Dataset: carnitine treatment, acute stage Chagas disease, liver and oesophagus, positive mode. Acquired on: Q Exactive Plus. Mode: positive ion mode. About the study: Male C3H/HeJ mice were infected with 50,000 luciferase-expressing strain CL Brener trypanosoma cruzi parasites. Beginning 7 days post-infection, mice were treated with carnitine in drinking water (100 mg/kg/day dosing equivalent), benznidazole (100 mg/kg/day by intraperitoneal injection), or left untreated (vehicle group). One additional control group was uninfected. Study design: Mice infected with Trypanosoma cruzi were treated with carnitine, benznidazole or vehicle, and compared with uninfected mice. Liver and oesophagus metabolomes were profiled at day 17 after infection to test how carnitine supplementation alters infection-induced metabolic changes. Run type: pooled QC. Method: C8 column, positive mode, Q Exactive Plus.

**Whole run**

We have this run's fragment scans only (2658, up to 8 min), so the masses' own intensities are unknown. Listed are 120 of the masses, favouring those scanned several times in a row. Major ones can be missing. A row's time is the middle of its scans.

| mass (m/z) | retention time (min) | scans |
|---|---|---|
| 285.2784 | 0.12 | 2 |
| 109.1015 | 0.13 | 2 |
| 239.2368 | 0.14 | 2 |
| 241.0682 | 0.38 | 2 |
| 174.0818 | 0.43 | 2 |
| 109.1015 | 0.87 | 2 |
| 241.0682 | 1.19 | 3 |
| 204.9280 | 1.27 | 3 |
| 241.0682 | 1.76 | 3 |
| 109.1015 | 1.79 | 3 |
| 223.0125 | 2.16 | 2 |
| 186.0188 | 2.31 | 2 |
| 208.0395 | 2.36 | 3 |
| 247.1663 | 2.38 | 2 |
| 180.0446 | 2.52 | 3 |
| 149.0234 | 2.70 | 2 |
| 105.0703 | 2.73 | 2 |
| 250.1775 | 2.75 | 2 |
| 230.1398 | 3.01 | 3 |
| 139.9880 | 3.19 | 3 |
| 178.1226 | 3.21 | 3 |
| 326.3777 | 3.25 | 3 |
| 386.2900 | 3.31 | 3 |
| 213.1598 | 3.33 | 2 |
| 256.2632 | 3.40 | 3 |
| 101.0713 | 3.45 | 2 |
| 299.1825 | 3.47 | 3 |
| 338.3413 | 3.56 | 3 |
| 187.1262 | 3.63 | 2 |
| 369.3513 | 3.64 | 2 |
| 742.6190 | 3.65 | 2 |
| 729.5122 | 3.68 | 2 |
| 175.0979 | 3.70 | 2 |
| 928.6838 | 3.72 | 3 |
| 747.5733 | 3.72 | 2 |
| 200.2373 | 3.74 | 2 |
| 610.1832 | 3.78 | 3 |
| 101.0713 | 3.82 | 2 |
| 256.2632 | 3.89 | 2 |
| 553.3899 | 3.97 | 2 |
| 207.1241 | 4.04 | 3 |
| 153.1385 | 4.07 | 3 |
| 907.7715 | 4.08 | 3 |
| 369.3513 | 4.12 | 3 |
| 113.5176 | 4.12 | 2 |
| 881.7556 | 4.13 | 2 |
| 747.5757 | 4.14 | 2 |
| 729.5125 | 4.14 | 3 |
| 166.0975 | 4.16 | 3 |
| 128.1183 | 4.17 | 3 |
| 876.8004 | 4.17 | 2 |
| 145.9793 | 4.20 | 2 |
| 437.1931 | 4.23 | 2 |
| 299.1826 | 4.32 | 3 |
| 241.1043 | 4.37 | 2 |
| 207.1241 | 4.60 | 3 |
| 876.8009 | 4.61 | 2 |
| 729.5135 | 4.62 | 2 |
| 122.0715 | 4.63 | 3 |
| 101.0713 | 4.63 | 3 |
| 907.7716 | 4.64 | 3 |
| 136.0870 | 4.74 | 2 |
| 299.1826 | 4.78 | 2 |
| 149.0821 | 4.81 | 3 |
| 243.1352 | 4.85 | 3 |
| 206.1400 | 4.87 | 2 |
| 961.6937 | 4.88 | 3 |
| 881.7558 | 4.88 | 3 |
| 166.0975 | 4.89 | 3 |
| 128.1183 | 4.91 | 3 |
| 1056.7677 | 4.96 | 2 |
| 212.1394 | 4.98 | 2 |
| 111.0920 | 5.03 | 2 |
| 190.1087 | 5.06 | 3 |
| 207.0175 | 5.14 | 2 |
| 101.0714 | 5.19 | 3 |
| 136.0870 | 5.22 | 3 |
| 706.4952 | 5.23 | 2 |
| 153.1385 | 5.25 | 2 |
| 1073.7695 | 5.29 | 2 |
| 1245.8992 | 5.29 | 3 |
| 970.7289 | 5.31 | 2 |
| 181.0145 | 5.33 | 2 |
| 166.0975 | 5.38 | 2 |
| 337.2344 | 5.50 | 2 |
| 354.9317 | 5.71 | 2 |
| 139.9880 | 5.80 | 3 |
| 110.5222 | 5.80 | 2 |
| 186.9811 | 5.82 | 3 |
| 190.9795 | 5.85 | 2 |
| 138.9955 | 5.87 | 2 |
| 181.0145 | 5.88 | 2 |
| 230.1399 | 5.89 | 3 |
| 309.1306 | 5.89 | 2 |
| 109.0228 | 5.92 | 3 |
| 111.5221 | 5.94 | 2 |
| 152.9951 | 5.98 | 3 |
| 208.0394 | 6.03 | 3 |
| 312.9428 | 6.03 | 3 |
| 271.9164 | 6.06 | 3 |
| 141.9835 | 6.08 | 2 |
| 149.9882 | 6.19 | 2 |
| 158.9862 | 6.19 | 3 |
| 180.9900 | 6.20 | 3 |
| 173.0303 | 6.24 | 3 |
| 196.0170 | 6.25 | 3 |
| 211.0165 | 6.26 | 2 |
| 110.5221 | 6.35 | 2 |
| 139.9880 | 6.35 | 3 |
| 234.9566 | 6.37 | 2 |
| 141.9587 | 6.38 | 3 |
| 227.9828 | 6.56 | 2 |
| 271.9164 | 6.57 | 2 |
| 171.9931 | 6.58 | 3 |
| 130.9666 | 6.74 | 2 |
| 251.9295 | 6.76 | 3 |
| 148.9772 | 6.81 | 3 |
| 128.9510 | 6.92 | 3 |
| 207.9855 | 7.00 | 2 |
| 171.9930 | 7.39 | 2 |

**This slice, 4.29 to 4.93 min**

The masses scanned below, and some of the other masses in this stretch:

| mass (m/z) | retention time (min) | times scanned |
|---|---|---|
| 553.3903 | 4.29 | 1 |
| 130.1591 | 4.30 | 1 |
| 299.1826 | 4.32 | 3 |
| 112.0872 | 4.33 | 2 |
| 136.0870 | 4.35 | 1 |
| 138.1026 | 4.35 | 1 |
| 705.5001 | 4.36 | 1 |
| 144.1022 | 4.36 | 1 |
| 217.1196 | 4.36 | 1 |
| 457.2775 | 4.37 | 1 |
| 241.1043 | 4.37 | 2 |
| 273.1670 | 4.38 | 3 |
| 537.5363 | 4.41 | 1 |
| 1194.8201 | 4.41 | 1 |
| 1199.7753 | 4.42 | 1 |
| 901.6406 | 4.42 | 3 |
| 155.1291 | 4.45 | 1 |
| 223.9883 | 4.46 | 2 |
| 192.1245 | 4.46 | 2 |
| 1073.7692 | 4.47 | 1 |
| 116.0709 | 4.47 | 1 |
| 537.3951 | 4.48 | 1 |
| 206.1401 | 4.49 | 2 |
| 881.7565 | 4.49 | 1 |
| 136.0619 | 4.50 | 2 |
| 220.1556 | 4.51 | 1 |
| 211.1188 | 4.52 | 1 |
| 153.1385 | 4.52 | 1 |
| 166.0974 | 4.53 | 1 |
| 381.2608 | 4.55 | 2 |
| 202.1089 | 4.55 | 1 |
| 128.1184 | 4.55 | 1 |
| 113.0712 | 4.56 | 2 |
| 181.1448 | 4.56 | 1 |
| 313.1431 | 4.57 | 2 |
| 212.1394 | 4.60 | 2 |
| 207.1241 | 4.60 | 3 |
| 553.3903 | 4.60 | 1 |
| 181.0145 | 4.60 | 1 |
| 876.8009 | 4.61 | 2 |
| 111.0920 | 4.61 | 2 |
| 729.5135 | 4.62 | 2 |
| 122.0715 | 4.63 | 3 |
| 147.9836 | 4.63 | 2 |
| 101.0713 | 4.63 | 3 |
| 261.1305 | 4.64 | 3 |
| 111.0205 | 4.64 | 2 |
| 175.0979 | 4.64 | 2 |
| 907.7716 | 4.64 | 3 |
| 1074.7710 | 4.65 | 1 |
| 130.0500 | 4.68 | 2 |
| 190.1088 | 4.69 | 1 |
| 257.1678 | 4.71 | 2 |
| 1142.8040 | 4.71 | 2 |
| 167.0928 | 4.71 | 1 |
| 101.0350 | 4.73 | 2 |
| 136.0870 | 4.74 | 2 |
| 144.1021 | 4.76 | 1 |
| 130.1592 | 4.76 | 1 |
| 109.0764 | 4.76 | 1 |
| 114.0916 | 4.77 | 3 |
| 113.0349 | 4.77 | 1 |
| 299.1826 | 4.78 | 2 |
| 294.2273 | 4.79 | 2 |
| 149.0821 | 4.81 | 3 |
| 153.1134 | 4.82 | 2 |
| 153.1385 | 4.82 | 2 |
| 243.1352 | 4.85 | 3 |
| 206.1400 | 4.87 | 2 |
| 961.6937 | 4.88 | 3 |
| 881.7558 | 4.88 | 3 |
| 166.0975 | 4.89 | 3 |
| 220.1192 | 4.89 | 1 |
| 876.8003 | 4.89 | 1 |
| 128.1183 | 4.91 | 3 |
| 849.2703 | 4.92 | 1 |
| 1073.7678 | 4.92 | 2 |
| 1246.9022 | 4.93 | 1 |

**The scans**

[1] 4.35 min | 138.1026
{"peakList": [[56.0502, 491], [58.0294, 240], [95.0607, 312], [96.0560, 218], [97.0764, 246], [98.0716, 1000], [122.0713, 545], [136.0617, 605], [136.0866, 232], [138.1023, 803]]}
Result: Composition C7H12N3+; not identified further.
Fragment ions:
138.1023 C7H12N3+ (precursor)
122.0713 C6H8N3+ (CH4 lost)
98.0716 C4H8N3+ (C3H4 lost)
97.0764 C5H9N2+ (C2H3N lost)
96.0560 C4H6N3+ (C3H6 lost)
95.0607 C5H7N2+ (C2H5N lost)
56.0502 C3H6N+ (C4H6N2 lost)

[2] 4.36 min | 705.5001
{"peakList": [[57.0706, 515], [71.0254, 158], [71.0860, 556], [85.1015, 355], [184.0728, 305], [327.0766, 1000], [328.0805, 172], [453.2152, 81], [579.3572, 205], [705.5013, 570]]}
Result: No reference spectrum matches. No formula scored well. Small ions: 85.1015 C6H13+, 71.0860 C5H11+, 57.0706 C4H9+.

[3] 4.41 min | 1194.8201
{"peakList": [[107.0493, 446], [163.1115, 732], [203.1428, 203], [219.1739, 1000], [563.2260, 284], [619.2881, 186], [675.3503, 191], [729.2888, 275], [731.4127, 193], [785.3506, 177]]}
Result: [M+NH4]+ of C73H108O12, probably Antioxidant 1010, CC(C)(C)c1cc(CCC(=O)OCC(COC(=O)CCc2cc(C(C)(C)C)c(O)c(C(C)(C)C)c2)(COC(=O)CCc2cc(C(C)(C)C)c(O)c(C(C)(C)C)c2)COC(=O)CCc2cc(C(C)(C)C)c(O)c(C(C)(C)C)c2)cc(C(C)(C)C)c1O.
Fragment ions:
785.3506 C45H53O12+
731.4127 C44H59O9+
729.2888 C41H45O12+
675.3503 C40H51O9+
219.1739 C15H23O+ (piece *Cc1cc(C(C)(C)C)c(O)c(C(C)(C)C)c1)
203.1428 C14H19O+
163.1115 C11H15O+
107.0493 C7H7O+ hydroxybenzyl
Ranked candidates for C73H108O12 [M+NH4]+:
Antioxidant 1010, CC(C)(C)c1cc(CCC(=O)OCC(COC(=O)CCc2cc(C(C)(C)C)c(O)c(C(C)(C)C)c2)(COC(=O)CCc2cc(C(C)(C)C)c(O)c(C(C)(C)C)c2)COC(=O)CCc2cc(C(C)(C)C)c(O)c(C(C)(C)C)c2)cc(C(C)(C)C)c1O, p=0.83
other, p=0.17

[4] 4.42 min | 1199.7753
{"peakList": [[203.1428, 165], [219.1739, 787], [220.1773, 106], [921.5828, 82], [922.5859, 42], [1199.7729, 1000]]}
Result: Comes out with scan 3, and the two masses fit one molecule, C73H108O12, as [M+NH4]+ there and [M+Na]+ here. [M+Na]+ of C73H108O12: Antioxidant 1010, CC(C)(C)c1cc(CCC(=O)OCC(COC(=O)CCc2cc(C(C)(C)C)c(O)c(C(C)(C)C)c2)(COC(=O)CCc2cc(C(C)(C)C)c(O)c(C(C)(C)C)c2)COC(=O)CCc2cc(C(C)(C)C)c(O)c(C(C)(C)C)c2)cc(C(C)(C)C)c1O.
Fragment ions:
1199.7729 C73H108NaO12+ (precursor)
921.5828 C56H82NaO9+
219.1739 C15H23O+ (piece *Cc1cc(C(C)(C)C)c(O)c(C(C)(C)C)c1)
203.1428 C14H19O+
Ranked candidates for C73H108O12 [M+Na]+:
Antioxidant 1010, CC(C)(C)c1cc(CCC(=O)OCC(COC(=O)CCc2cc(C(C)(C)C)c(O)c(C(C)(C)C)c2)(COC(=O)CCc2cc(C(C)(C)C)c(O)c(C(C)(C)C)c2)COC(=O)CCc2cc(C(C)(C)C)c(O)c(C(C)(C)C)c2)cc(C(C)(C)C)c1O, p=0.95
other, p=0.05

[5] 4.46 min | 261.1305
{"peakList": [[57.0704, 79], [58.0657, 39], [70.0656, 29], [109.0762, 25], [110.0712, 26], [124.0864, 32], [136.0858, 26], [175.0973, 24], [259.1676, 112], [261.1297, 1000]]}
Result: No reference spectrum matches. No formula scored well. Small ions: 124.0864 C6H10N3+, 110.0712 C5H8N3+, 109.0762 C6H9N2+, 58.0657 C3H8N+, 57.0704 C4H9+. Often a marker: 110.0712 (histidine immonium); isomers are possible.

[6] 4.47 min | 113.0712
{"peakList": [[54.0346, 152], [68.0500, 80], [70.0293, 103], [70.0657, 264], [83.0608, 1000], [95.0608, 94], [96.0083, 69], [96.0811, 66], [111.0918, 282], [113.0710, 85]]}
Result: Likely formula C5H8N2O ([M+H]+, ion C5H9N2O+).
Fragment ions:
113.0710 C5H9N2O+ (precursor)
95.0608 C5H7N2+ (H2O lost)
83.0608 C4H7N2+ (CH2O lost)
70.0657 C4H8N+ (HNCO lost)
70.0293 C3H4NO+ (C2H5N lost)
68.0500 C4H6N+ (CH3NO lost)
54.0346 C3H4N+ (C2H5NO lost)

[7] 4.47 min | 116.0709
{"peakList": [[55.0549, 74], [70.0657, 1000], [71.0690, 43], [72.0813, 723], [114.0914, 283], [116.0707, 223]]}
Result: Tentatively Proline, O=C(O)C1CCCN1 (C5H9NO2, [M+H]+). Class: Carboxylic acids and derivatives.
Fragment ions:
116.0707 C5H10NO2+ (precursor)
72.0813 C4H10N+ (CO2 lost)
70.0657 C4H8N+ (CH2O2 lost)
55.0549 C4H7+ (CH3NO2 lost)
Ranked candidates for C5H9NO2 [M+H]+:
Proline, O=C(O)C1CCCN1, p=0.67
2-imino-3-methylbutanoic acid, CC(C)C(=N)C(=O)O, p=0.04
2-(prop-1-enylamino)acetic acid, CC=CNCC(=O)O, p=0.03
other, p=0.26

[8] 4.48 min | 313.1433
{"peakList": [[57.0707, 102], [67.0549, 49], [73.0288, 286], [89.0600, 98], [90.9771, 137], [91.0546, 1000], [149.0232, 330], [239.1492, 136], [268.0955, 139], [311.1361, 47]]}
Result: [M+H]+ of C19H20O4; probably Benzyl butyl phthalate, CCCCOC(=O)c1ccccc1C(=O)OCc1ccccc1 or a near isomer. Class: Benzene and substituted derivatives.
Fragment ions:
149.0232 C8H5O3+
91.0546 C7H7+
73.0288 C3H5O2+
67.0549 C5H7+
57.0707 C4H9+

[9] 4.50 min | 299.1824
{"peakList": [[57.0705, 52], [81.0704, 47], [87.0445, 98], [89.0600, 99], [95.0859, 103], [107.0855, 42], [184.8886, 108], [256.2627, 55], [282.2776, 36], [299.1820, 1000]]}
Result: Tentative composition C14H28NaO5+.
Fragment ions:
299.1820 C14H28NaO5+ (precursor)
107.0855 C8H11+
95.0859 C7H11+
89.0600 C4H9O2+
87.0445 C4H7O2+
81.0704 C6H9+
57.0705 C4H9+
Ranked candidates for C14H28O5 [M+Na]+:
2,3,14-trihydroxytetradecanoic acid, O=C(O)C(O)C(O)CCCCCCCCCCCO, p=0.23
1,2,3,4,5-pentaoxacyclononadecane, C1CCCCCCCOOOOOCCCCCC1, p=0.03
other, p=0.74

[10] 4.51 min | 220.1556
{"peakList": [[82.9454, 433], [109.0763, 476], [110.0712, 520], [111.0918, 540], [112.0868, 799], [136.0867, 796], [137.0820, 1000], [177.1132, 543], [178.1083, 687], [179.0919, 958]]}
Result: Composition C11H18N5+; not identified further. Another ion of the same compound would help confirm this.
Fragment ions:
178.1083 C8H12N5+ (C3H6 lost)
137.0820 C6H9N4+ (C5H9N lost)
136.0867 C7H10N3+ (C4H8N2 lost)
112.0868 C5H10N3+
111.0918 C6H11N2+
110.0712 C5H8N3+
109.0763 C6H9N2+

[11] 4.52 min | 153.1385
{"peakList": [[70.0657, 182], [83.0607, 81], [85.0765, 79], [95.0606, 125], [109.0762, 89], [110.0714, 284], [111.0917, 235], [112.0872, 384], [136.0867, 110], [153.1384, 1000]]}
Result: Composition C9H17N2+; not identified further.
Fragment ions:
153.1384 C9H17N2+ (precursor)
111.0917 C6H11N2+ (C3H6 lost)
109.0762 C6H9N2+ (C3H8 lost)
95.0606 C5H7N2+ (C4H10 lost)
85.0765 C4H9N2+ (C5H8 lost)
83.0607 C4H7N2+ (C5H10 lost)
70.0657 C4H8N+ (C5H9N lost)

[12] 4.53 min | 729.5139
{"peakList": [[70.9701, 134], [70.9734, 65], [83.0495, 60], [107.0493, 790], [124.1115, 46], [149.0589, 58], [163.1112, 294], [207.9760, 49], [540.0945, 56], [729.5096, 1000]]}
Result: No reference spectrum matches. No formula scored well. Small ions: 124.1115 C8H14N+, 107.0493 C7H7O+, 83.0495 C5H7O+.

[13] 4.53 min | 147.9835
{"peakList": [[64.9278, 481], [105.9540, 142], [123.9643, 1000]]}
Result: Likely inorganic or metal-containing ion.

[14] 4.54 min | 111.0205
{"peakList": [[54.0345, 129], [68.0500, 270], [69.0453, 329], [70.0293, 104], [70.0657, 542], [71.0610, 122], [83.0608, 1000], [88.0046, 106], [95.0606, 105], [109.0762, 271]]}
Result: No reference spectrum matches. No formula scored well.

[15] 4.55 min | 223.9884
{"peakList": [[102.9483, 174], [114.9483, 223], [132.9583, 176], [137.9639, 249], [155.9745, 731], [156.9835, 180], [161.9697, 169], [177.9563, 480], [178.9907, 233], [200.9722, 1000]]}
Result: Likely inorganic or metal-containing ion. This scan alone may not settle the call.

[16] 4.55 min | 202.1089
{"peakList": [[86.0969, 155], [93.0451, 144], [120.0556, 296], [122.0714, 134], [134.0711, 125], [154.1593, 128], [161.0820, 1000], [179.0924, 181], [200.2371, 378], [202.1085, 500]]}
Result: Tentative composition C10H12N5+. This scan alone may not settle the call.
Fragment ions:
202.1085 C10H12N5+ (precursor)
161.0820 C8H9N4+ (C2H3N lost)
134.0711 C7H8N3+ (C3H4N2 lost)
122.0714 C6H8N3+ (C4H4N2 lost)
120.0556 C6H6N3+ (C4H6N2 lost)
93.0451 C5H5N2+

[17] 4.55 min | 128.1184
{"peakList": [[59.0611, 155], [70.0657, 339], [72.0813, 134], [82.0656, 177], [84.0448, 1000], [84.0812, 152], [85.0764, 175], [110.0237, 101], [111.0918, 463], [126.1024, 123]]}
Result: Composition C6H14N3+; not identified further.
Fragment ions:
111.0918 C6H11N2+ (NH3 lost)
85.0764 C4H9N2+ (C2H5N lost)
84.0812 C5H10N+ (CH4N2 lost)
82.0656 C5H8N+ (CH6N2 lost)
72.0813 C4H10N+ (C2H4N2 lost)
70.0657 C4H8N+ (C2H6N2 lost)
59.0611 C2H7N2+ (C4H7N lost)

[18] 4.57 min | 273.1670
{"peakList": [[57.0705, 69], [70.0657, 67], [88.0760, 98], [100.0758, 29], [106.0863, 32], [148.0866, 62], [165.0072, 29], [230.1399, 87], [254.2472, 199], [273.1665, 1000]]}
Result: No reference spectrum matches. No formula scored well. Small ions: 148.0866 C8H10N3+, 106.0863 C4H12NO2+, 100.0758 C5H10NO+, 88.0760 C4H10NO+, 70.0657 C4H8N+, 57.0705 C4H9+. Often a marker: 70.0657 (proline immonium); isomers are possible.

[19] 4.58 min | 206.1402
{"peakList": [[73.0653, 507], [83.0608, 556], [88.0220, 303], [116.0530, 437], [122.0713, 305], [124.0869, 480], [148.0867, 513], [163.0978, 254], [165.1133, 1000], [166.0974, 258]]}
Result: Composition C10H16N5+; not identified further. This scan alone may not settle the call.
Fragment ions:
165.1133 C8H13N4+ (C2H3N lost)
163.0978 C8H11N4+ (C2H5N lost)
148.0867 C8H10N3+ (C2H6N2 lost)
124.0869 C6H10N3+ (C4H6N2 lost)
122.0713 C6H8N3+ (C4H8N2 lost)
83.0608 C4H7N2+

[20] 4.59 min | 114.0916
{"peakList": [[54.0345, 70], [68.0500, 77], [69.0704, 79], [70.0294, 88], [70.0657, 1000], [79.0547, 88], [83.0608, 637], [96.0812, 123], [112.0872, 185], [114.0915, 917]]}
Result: Likely formula C6H11NO ([M+H]+, ion C6H12NO+).
Fragment ions:
114.0915 C6H12NO+ (precursor)
96.0812 C6H10N+ (H2O lost)
79.0547 C6H7+ (H2O + NH3 lost)
70.0657 C4H8N+ (C2H4O lost)
70.0294 C3H4NO+ (C3H8 lost)
69.0704 C5H9+ (CH3NO lost)
68.0500 C4H6N+ (C2H6O lost)
54.0345 C3H4N+ (C3H8O lost)

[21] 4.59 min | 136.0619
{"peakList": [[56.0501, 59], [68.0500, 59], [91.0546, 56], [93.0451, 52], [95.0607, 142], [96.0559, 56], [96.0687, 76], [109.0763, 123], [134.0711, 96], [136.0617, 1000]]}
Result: Composition C5H6N5+; not identified further.

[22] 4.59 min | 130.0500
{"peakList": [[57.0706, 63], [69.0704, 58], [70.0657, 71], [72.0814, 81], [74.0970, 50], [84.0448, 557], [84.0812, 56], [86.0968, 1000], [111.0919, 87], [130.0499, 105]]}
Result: Composition C5H8NO3+; not identified further. Much of the strong signal is not assigned to this ion.

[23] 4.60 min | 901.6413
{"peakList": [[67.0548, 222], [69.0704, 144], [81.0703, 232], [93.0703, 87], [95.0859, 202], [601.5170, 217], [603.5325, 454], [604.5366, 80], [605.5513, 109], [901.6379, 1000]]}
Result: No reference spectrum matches. No formula scored well. Small ions: 95.0859 C7H11+, 93.0703 C7H9+, 81.0703 C6H9+, 69.0704 C5H9+, 67.0548 C5H7+.

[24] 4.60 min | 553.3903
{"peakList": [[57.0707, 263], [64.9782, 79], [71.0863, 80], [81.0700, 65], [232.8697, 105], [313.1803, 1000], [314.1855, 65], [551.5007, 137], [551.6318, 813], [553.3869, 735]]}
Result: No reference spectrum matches. No formula scored well. Small ions: 81.0700 C6H9+, 71.0863 C5H11+.

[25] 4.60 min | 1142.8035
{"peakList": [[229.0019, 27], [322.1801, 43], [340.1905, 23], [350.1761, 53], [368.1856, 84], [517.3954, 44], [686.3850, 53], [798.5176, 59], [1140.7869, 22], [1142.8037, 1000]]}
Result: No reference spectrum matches. No formula scored well.

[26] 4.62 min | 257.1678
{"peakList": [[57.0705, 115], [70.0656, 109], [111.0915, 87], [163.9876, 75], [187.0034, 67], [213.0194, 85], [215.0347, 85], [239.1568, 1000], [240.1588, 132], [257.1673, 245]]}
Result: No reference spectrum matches. Ranked ion formulas (unconfirmed): C13H25N2OS+, score 0.80. The first would be C13H24N2OS as [M+H]+. Under C13H25N2OS+: fragments: 239.1568 C13H23N2S+, 111.0915 C6H11N2+, 70.0656 C4H8N+, 57.0705 C4H9+. Mass differences fit H2O to 239.1568.

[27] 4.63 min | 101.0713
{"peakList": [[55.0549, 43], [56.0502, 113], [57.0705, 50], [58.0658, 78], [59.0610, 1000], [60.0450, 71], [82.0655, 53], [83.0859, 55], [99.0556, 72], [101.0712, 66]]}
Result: Likely formula C4H8N2O ([M+H]+, ion C4H9N2O+).
Fragment ions:
101.0712 C4H9N2O+ (precursor)
60.0450 C2H6NO+ (C2H3N lost)
59.0610 C2H7N2+ (C2H2O lost)
58.0658 C3H8N+ (HNCO lost)
56.0502 C3H6N+ (CH3NO lost)

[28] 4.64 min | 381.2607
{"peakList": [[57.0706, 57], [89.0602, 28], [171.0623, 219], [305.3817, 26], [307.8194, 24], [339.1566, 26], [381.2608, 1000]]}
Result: Tentative composition C20H38NaO5+. Another ion of the same compound would help confirm this.
Fragment ions:
381.2608 C20H38NaO5+ (precursor)
171.0623 C6H12NaO4+
57.0706 C4H9+

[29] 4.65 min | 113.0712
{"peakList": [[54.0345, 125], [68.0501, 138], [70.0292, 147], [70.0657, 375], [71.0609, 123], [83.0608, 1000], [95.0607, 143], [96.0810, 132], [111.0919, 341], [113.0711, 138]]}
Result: Likely formula C5H8N2O ([M+H]+, ion C5H9N2O+).
Fragment ions:
113.0711 C5H9N2O+ (precursor)
95.0607 C5H7N2+ (H2O lost)
83.0608 C4H7N2+ (CH2O lost)
71.0609 C3H7N2+ (C2H2O lost)
70.0657 C4H8N+ (HNCO lost)
70.0292 C3H4NO+ (C2H5N lost)
68.0501 C4H6N+ (CH3NO lost)
54.0345 C3H4N+ (C2H5NO lost)

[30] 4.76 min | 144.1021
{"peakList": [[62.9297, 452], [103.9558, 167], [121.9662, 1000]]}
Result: Tentative composition C7H14NO2+. Much of the strong signal is not assigned to this ion.

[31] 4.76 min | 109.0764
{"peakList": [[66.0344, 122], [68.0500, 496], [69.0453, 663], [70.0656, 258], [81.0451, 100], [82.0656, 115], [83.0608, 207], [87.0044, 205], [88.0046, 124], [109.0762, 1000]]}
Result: Composition C6H9N2+; not identified further.
Fragment ions:
109.0762 C6H9N2+ (precursor)
83.0608 C4H7N2+ (C2H2 lost)
82.0656 C5H8N+ (HCN lost)
81.0451 C4H5N2+ (C2H4 lost)
70.0656 C4H8N+ (C2HN lost)
69.0453 C3H5N2+ (C3H4 lost)
68.0500 C4H6N+ (C2H3N lost)
66.0344 C4H4N+ (C2H5N lost)

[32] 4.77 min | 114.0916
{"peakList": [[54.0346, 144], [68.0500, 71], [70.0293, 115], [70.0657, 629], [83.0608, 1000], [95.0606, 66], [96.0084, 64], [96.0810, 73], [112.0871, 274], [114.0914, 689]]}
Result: Likely formula C6H11NO ([M+H]+, ion C6H12NO+).

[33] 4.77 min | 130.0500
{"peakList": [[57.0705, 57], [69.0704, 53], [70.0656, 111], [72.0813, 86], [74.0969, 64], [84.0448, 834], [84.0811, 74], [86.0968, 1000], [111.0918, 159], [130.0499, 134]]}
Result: Composition C5H8NO3+; not identified further.

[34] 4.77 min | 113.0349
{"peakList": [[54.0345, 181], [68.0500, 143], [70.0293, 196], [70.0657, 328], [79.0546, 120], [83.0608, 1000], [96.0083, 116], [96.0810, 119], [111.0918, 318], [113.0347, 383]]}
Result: Likely formula C4H4N2O2 ([M+H]+, ion C4H5N2O2+). Much of the strong signal is not assigned to this ion.

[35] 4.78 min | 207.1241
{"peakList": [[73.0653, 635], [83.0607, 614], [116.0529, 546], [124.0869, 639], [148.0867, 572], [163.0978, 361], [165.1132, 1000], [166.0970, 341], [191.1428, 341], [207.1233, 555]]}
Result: Tentative composition C10H15N4O+.
Fragment ions:
207.1233 C10H15N4O+ (precursor)
166.0970 C8H12N3O+ (C2H3N lost)
165.1132 C8H13N4+ (C2H2O lost)
163.0978 C8H11N4+ (C2H4O lost)
148.0867 C8H10N3+ (C2H5NO lost)
124.0869 C6H10N3+ (C4H5NO lost)
83.0607 C4H7N2+
73.0653 C4H9O+

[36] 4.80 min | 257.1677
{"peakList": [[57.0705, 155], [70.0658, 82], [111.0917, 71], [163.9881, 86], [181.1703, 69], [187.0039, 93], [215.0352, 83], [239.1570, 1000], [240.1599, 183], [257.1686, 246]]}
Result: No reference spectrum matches. Ranked ion formulas (unconfirmed): C13H25N2OS+, score 0.78. The first would be C13H24N2OS as [M+H]+. Under C13H25N2OS+: peaks explained: 239.1570 C13H23N2S+, 181.1703 C11H21N2+, 111.0917 C6H11N2+, 70.0658 C4H8N+, 57.0705 C4H9+. Mass differences fit H2O to 239.1570.

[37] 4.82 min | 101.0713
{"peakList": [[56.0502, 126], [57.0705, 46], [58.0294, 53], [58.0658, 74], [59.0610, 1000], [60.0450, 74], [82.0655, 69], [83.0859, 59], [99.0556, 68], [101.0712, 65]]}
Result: Likely formula C4H8N2O ([M+H]+, ion C4H9N2O+).
Fragment ions:
101.0712 C4H9N2O+ (precursor)
60.0450 C2H6NO+ (C2H3N lost)
59.0610 C2H7N2+ (C2H2O lost)
58.0658 C3H8N+ (HNCO lost)
58.0294 C2H4NO+ (C2H5N lost)
56.0502 C3H6N+ (CH3NO lost)

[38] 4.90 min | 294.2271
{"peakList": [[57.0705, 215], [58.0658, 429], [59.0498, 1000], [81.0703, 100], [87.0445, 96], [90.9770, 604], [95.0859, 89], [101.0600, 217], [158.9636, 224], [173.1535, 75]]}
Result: Tentative composition C14H32NO5+.
Fragment ions:
173.1535 C10H21O2+
101.0600 C5H9O2+
95.0859 C7H11+
87.0445 C4H7O2+
81.0703 C6H9+
59.0498 C3H7O+
57.0705 C4H9+

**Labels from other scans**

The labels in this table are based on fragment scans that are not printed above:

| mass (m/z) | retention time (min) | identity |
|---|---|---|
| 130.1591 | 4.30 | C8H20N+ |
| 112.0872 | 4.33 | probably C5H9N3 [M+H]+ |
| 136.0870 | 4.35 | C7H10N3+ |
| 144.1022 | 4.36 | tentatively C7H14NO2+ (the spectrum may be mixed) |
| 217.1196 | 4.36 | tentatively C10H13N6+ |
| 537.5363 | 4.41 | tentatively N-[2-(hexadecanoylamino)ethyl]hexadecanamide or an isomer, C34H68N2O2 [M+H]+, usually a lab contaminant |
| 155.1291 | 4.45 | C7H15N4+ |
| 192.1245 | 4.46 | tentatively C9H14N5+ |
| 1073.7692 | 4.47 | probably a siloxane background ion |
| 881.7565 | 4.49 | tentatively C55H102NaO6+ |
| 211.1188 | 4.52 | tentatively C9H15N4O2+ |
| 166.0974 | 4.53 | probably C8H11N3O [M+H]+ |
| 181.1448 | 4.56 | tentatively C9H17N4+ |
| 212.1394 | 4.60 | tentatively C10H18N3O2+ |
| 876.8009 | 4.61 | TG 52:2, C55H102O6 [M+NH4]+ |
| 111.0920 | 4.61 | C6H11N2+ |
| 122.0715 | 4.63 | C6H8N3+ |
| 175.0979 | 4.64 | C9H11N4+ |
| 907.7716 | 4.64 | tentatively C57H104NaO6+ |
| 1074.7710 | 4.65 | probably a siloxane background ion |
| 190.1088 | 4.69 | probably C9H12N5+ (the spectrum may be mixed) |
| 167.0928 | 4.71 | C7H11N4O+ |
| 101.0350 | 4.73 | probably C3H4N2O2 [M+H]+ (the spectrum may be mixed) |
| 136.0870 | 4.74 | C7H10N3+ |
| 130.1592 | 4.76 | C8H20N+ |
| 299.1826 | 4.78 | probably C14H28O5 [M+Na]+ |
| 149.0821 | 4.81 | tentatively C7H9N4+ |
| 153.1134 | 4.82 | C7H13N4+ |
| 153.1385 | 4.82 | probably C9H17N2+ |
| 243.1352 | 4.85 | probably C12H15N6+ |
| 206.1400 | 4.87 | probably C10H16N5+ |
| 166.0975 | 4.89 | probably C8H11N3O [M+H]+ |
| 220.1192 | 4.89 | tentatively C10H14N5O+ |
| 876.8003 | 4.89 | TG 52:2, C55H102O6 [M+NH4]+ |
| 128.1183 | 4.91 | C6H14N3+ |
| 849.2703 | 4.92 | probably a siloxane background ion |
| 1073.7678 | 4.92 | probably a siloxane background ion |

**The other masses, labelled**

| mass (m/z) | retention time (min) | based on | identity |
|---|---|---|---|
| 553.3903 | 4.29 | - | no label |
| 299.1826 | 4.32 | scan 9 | tentatively C14H28NaO5+ |
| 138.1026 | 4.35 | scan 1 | C7H12N3+ |
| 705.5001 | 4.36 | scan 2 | no label |
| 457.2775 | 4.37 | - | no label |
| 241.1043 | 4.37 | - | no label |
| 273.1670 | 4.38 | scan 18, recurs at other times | no label (perhaps background, or a peak's tail) |
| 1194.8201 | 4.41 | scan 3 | likely Antioxidant 1010, C73H108O12 [M+NH4]+, usually a lab contaminant |
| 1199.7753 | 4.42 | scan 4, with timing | probably [M+Na]+ of the molecule that gives 1194.8201 (likely Antioxidant 1010), usually a lab contaminant |
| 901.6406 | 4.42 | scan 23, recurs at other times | no label (perhaps background, or a peak's tail) |
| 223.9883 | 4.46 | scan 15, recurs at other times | probably an inorganic or metal-containing ion (perhaps background, or a peak's tail) |
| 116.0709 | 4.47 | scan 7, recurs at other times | tentatively Proline, C5H9NO2 [M+H]+ (perhaps background, or a peak's tail) |
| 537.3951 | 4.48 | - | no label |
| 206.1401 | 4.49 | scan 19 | probably C10H16N5+ |
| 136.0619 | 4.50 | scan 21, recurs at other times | probably C5H6N5+ (perhaps background, or a peak's tail) |
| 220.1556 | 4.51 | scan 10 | probably C11H18N5+ |
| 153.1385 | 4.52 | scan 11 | C9H17N2+ |
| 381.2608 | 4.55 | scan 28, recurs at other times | tentatively C20H38NaO5+ (perhaps background, or a peak's tail) |
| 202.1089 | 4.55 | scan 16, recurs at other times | tentatively C10H12N5+ (perhaps background, or a peak's tail) |
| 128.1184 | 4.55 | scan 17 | C6H14N3+ |
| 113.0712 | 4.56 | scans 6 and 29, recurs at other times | probably C5H8N2O [M+H]+ (perhaps background, or a peak's tail) |
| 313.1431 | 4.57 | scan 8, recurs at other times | likely Benzyl butyl phthalate or an isomer, C19H20O4 [M+H]+, usually a lab contaminant (perhaps background, or a peak's tail) |
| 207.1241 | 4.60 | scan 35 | tentatively C10H15N4O+ |
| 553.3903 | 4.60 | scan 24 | no label |
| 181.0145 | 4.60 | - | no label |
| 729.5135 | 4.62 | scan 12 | no label |
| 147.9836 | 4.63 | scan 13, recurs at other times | probably an inorganic or metal-containing ion (perhaps background, or a peak's tail) |
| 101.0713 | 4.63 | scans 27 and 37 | probably C4H8N2O [M+H]+ |
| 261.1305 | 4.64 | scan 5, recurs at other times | no label (perhaps background, or a peak's tail) |
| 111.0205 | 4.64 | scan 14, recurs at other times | no label (perhaps background, or a peak's tail) |
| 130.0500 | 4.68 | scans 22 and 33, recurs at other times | probably C5H8NO3+ (the spectrum may be mixed) (perhaps background, or a peak's tail) |
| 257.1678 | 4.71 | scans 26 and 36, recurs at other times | no label (perhaps background, or a peak's tail) |
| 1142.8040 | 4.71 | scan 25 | no label |
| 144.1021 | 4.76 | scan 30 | tentatively C7H14NO2+ (the spectrum may be mixed) |
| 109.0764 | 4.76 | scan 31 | C6H9N2+ |
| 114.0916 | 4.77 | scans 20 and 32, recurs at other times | probably C6H11NO [M+H]+ (perhaps background, or a peak's tail) |
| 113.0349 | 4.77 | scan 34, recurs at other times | probably C4H4N2O2 [M+H]+ (the spectrum may be mixed) (perhaps background, or a peak's tail) |
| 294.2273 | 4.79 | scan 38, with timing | probably [M+NH4]+ of the molecule that gives 299.1826 (C14H28O5) |
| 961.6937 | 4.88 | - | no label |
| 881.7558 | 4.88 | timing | probably [M+Na]+ of the molecule that gives 876.8003 (TG 52:2) |
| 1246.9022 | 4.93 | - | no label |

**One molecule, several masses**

- At 4.41 min, 2 masses probably come from one molecule, likely Antioxidant 1010 (C73H108O12), usually a lab contaminant: 1194.8201 [M+NH4]+ and 1199.7753 [M+Na]+.
- At 4.78 min, 2 masses probably come from one molecule, C14H28O5: 299.1826 [M+Na]+ and 294.2273 [M+NH4]+.
- At 4.89 min, 2 masses probably come from one molecule, TG 52:2 (C55H102O6): 876.8003 [M+NH4]+ and 881.7558 [M+Na]+.